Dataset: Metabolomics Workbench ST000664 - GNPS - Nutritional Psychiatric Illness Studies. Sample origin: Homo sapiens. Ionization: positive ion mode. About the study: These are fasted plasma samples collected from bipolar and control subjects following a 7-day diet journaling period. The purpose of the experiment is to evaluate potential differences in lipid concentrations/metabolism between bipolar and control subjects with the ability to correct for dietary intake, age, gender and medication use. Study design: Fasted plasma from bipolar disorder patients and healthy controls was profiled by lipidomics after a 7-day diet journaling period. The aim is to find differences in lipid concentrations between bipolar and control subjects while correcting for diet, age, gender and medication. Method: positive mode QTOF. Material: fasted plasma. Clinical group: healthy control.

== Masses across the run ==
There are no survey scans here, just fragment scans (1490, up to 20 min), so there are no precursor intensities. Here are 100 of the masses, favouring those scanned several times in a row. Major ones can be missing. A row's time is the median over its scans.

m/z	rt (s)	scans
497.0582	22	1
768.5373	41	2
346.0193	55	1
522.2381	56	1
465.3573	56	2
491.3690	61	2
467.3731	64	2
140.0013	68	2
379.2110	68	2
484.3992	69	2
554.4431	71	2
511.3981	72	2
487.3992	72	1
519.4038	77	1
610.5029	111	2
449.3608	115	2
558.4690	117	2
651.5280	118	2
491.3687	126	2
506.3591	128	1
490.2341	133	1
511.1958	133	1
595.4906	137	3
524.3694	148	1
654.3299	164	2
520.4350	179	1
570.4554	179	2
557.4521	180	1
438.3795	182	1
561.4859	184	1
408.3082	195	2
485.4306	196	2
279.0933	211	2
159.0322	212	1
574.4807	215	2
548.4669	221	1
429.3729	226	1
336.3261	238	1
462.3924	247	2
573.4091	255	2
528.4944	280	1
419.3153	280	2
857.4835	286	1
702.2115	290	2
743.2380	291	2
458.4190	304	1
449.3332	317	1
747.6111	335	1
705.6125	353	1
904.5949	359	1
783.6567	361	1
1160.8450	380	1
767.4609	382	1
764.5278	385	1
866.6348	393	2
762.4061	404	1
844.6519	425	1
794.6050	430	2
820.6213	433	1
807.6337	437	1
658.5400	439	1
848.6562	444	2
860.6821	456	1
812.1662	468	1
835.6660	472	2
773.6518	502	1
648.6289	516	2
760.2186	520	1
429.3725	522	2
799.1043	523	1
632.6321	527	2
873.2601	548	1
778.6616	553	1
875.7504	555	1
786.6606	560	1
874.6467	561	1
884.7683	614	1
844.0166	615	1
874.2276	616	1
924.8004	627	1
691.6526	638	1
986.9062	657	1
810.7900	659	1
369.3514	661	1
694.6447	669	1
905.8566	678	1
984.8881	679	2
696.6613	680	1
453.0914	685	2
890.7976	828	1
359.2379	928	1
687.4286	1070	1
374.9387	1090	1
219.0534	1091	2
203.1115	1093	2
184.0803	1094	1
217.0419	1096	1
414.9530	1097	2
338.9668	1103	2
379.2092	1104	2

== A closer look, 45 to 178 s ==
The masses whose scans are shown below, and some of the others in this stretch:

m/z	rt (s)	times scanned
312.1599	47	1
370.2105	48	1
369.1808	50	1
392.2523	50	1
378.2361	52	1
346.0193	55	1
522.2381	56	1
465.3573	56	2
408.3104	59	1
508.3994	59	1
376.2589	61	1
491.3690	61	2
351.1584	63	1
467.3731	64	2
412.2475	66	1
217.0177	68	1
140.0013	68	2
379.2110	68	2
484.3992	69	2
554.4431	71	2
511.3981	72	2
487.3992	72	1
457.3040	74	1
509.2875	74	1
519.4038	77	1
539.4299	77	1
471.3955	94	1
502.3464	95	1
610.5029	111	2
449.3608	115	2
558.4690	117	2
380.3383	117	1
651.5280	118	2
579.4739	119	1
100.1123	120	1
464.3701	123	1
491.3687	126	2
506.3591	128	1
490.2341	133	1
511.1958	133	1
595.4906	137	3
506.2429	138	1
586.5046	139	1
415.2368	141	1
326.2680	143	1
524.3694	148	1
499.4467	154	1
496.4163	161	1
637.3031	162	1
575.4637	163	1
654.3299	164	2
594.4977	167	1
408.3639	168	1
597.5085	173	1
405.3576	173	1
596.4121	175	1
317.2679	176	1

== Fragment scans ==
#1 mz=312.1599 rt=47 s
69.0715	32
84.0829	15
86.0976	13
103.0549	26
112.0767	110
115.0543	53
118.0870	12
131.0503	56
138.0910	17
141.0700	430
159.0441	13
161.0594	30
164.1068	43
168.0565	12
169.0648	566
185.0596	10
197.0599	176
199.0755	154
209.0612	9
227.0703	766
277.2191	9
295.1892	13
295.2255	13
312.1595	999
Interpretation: The ion is C19H22NO3+. Class: Benzodioxoles.
Assigned peaks: 312.1595 precursor; 227.0703 C14H11O3+ (C5H11N lost); 199.0755 C13H11O2+; 197.0599 C13H9O2+; 169.0648 C12H9O+; 164.1068 C10H14NO+; 141.0700 C11H9+; 131.0503 C9H7O+; 115.0543 C9H7+; 112.0767 C6H10NO+

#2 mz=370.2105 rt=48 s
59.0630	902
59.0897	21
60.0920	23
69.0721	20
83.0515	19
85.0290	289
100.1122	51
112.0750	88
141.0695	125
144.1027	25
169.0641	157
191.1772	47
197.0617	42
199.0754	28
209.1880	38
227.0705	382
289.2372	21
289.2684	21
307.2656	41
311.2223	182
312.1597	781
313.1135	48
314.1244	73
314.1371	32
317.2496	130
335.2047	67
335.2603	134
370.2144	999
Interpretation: By mass alone: 141.0695 C11H9+, 100.1122 C6H14N+, 85.0290 C4H5O2+.

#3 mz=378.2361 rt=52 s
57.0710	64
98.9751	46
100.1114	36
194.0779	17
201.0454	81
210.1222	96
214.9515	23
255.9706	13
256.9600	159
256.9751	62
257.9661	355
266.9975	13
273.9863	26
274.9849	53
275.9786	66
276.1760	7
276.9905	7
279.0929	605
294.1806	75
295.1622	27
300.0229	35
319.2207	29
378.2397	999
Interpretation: By mass alone: 100.1114 C6H14N+, 57.0710 C4H9+.

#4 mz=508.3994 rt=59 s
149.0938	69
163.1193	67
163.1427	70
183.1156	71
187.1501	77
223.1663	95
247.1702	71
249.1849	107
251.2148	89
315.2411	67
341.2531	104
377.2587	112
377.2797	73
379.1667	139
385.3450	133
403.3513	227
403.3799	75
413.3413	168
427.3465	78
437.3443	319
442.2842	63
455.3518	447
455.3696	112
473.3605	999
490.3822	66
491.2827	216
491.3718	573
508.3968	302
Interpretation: C30H54NO5+; most likely C30H50O5 as [M+NH4]+. No structure assigned.
Assigned peaks: 508.3968 precursor; 491.3718 C30H51O5+ (NH3 lost); 473.3605 C30H49O4+ (H2O + NH3 lost); 455.3518 C30H47O3+ (2 H2O + NH3 lost); 437.3443 C30H45O2+; 413.3413 C28H45O2+; 403.3799 C24H51O4+; 385.3450 C27H45O+; 377.2587 C22H35NO4+•; 249.1849 C16H25O2+; 247.1702 C16H23O2+

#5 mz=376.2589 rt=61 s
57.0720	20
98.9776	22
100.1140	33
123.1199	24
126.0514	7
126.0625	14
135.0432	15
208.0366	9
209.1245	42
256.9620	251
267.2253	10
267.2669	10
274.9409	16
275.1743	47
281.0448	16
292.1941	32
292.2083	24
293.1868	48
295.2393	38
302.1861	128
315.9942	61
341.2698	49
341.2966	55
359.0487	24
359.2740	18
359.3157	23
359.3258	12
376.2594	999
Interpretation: Ion formula probably C21H34N3O3+. The call may need more than this one scan.

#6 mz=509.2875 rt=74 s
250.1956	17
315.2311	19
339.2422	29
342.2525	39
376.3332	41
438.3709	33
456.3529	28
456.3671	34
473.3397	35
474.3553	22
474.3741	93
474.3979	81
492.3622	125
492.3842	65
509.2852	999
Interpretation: Ion formula probably C26H46KO7+. Another ion of the same compound would help confirm this.

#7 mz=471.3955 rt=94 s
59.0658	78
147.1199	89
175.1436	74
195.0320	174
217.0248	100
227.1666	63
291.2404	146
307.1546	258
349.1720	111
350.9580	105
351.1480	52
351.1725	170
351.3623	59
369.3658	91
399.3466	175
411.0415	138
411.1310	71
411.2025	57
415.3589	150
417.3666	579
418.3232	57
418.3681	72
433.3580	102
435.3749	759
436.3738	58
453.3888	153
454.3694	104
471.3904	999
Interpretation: Ion formula probably C28H53O5+. The selected precursor is its M+2 isotope peak.

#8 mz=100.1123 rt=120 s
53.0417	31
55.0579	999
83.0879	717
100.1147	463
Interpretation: The ion is C6H14N+.

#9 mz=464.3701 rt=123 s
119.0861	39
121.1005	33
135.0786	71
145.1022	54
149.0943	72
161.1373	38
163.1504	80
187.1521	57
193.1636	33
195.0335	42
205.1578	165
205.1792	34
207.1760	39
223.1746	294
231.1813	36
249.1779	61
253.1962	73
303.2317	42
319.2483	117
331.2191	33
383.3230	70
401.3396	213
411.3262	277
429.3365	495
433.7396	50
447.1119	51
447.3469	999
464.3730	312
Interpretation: Formula C26H51NO4 ([M+Na]+), rings plus double bonds: 2. No structure assigned.
Assigned peaks: 464.3730 precursor; 447.3469 C26H48NaO4+ (NH3 lost); 401.3396 C25H46NaO2+ (CH5NO2 lost); 303.2317 C18H32NaO2+; 253.1962 C19H25+; 205.1578 C12H22NaO+; 149.0943 C8H14NaO+; 145.1022 C11H13+; 135.0786 C7H12NaO+

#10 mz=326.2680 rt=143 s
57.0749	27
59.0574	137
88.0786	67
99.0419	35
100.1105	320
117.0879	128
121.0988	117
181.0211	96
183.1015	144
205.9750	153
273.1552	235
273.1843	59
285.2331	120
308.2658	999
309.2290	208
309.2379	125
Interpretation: Ion formula probably C19H36NO3+.

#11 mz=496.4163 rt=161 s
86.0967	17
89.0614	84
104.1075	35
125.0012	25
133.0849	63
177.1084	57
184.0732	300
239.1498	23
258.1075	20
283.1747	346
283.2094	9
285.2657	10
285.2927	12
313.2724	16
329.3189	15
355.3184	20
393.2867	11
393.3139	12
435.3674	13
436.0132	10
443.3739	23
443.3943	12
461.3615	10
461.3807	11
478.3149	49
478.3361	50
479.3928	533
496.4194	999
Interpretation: Neutral losses: NH3 to 479.3928. By mass alone: 104.1075 C5H14NO+.

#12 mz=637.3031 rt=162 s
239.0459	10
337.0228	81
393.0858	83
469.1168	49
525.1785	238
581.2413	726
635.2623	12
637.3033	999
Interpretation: Ion formula probably C33H51O8P2+. Another ion of the same compound would help confirm this.
Assigned peaks: 637.3033 precursor; 581.2413 C29H43O8P2+ (C4H8 lost); 525.1785 C25H35O8P2+; 469.1168 C21H27O8P2+; 393.0858 C15H23O8P2+

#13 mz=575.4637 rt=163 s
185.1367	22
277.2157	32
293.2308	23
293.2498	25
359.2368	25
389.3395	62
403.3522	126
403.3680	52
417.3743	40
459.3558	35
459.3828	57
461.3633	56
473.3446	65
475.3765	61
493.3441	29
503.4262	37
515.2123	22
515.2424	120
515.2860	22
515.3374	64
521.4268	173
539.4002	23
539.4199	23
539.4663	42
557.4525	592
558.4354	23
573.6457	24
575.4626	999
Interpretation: Ranked ion formulas (unconfirmed): C31H63N2O7+ 0.41.

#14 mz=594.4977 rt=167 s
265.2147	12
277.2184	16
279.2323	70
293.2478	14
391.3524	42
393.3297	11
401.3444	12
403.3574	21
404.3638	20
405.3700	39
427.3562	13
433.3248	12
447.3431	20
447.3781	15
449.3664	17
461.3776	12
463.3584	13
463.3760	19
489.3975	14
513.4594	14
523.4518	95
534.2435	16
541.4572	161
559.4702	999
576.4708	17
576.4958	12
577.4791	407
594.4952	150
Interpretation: Ion formula probably C36H66NO5+. The selected precursor is its M+2 isotope peak.

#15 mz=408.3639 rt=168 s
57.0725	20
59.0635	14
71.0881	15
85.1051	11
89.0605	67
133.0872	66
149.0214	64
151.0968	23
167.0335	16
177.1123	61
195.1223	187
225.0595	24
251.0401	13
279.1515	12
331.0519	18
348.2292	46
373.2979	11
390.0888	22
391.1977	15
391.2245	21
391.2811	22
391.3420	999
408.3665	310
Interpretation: By mass alone: 133.0872 C6H13O3+, 89.0605 C4H9O2+.

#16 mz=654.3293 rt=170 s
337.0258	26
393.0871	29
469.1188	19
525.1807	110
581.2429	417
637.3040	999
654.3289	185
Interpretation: Tentatively CC(C)(C)c1ccc(OP2(=O)OCC3(CO2)COP(=O)(Oc2ccc(C(C)(C)C)cc2C(C)(C)C)OC3)c(C(C)(C)C)c1 (C33H50O8P2, [M+NH4]+).
Assigned peaks: 654.3289 precursor; 637.3040 C33H51O8P2+ (NH3 lost); 581.2429 C29H43O8P2+ (C4H11N lost); 525.1807 C25H35O8P2+
Structure candidates for C33H50O8P2 [M+NH4]+, most likely first: CC(C)(C)c1ccc(OP2(=O)OCC3(CO2)COP(=O)(Oc2ccc(C(C)(C)C)cc2C(C)(C)C)OC3)c(C(C)(C)C)c1 (0.63); other (0.37)

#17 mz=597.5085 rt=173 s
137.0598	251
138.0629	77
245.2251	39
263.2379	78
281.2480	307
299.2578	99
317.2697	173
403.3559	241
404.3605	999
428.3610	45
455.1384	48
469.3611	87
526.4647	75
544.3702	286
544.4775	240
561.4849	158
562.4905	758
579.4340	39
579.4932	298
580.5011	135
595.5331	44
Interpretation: Ion formula probably C36H69O6+. This scan alone may not settle the call.

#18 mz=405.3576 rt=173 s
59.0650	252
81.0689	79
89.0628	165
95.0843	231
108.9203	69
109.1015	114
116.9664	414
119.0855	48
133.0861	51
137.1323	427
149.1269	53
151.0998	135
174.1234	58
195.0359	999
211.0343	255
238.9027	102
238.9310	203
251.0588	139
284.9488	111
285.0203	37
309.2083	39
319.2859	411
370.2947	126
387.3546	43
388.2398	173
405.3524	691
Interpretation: By mass alone: 174.1234 C7H16N3O2+, 137.1323 C10H17+, 109.1015 C8H13+.

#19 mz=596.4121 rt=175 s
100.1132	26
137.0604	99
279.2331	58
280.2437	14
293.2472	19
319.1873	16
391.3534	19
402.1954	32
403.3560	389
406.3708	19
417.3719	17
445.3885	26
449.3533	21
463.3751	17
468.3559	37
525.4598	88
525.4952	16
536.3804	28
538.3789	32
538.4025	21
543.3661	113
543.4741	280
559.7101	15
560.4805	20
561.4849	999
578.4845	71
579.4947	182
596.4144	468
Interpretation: Ion formula probably C33H58NO8+. Much of the strong signal is not assigned to this ion.

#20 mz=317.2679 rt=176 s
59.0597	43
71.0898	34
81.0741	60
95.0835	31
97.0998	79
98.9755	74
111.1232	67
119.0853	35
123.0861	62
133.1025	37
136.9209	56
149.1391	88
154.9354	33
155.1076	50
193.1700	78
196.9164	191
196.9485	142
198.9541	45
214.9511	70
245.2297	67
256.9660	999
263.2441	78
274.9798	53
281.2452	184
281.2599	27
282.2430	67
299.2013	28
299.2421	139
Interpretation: Ion formula probably C18H37O4+. Much of the strong signal is not assigned to this ion.

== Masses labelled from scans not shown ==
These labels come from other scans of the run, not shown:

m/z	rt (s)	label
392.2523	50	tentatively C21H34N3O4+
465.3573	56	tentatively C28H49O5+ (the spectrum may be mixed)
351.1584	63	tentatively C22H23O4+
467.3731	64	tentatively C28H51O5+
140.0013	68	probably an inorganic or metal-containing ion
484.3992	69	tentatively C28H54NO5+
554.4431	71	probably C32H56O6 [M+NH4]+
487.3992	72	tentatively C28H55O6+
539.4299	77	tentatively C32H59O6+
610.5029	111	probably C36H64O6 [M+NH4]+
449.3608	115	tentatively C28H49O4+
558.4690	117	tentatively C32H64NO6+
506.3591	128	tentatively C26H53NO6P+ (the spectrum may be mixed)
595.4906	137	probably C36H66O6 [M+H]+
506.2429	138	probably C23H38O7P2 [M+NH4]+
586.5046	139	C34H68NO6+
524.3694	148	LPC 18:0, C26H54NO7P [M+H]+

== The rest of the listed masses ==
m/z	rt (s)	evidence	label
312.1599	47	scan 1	C19H22NO3+
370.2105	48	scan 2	unknown
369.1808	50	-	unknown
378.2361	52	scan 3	unknown
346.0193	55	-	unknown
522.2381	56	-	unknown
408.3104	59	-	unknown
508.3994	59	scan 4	probably C30H50O5 [M+NH4]+
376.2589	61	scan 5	tentatively C21H34N3O3+
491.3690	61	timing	probably [M+H]+ of the molecule that gives 508.3994 (C30H50O5)
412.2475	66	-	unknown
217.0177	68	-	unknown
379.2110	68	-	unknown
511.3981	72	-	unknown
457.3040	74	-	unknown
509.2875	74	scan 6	tentatively C26H46KO7+
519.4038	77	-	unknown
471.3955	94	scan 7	perhaps an isotope peak of C28H53O5+
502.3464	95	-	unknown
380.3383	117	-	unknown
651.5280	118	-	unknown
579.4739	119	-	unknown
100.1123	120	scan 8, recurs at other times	probably C6H14N+ (perhaps background, or a peak's tail)
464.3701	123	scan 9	probably C26H51NO4 [M+Na]+
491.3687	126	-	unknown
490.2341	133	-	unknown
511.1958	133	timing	probably [M+Na]+ of the molecule that gives 506.2429 (C23H38O7P2)
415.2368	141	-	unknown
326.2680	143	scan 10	tentatively C19H36NO3+
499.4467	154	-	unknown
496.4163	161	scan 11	unknown
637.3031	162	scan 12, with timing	probably [M+H]+ of the molecule that gives 654.3299 (C33H50O8P2), usually a lab contaminant
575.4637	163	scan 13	unknown
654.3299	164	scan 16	tentatively CC(C)(C)c1ccc(OP2(=O)OCC3(CO2)COP(=O)(Oc2ccc(C(C)(C)C)cc2C(C)(C)C)OC3)c(C(C)(C)C)c1, C33H50O8P2 [M+NH4]+, usually a lab contaminant
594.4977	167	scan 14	perhaps an isotope peak of C36H66NO5+
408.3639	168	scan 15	unknown
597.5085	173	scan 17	tentatively C36H69O6+
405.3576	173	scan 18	unknown
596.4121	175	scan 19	tentatively C33H58NO8+ (the spectrum may be mixed)
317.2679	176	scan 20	tentatively C18H37O4+ (the spectrum may be mixed)

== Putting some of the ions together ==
- At 59 s, 2 masses probably come from one molecule, C30H50O5: 508.3994 [M+NH4]+ and 491.3690 [M+H]+.
- At 138 s, 2 masses probably come from one molecule, C23H38O7P2: 506.2429 [M+NH4]+ and 511.1958 [M+Na]+.
- At 164 s, 2 masses probably come from one molecule, tentatively CC(C)(C)c1ccc(OP2(=O)OCC3(CO2)COP(=O)(Oc2ccc(C(C)(C)C)cc2C(C)(C)C)OC3)c(C(C)(C)C)c1 (C33H50O8P2), usually a lab contaminant: 654.3299 [M+NH4]+ and 637.3031 [M+H]+.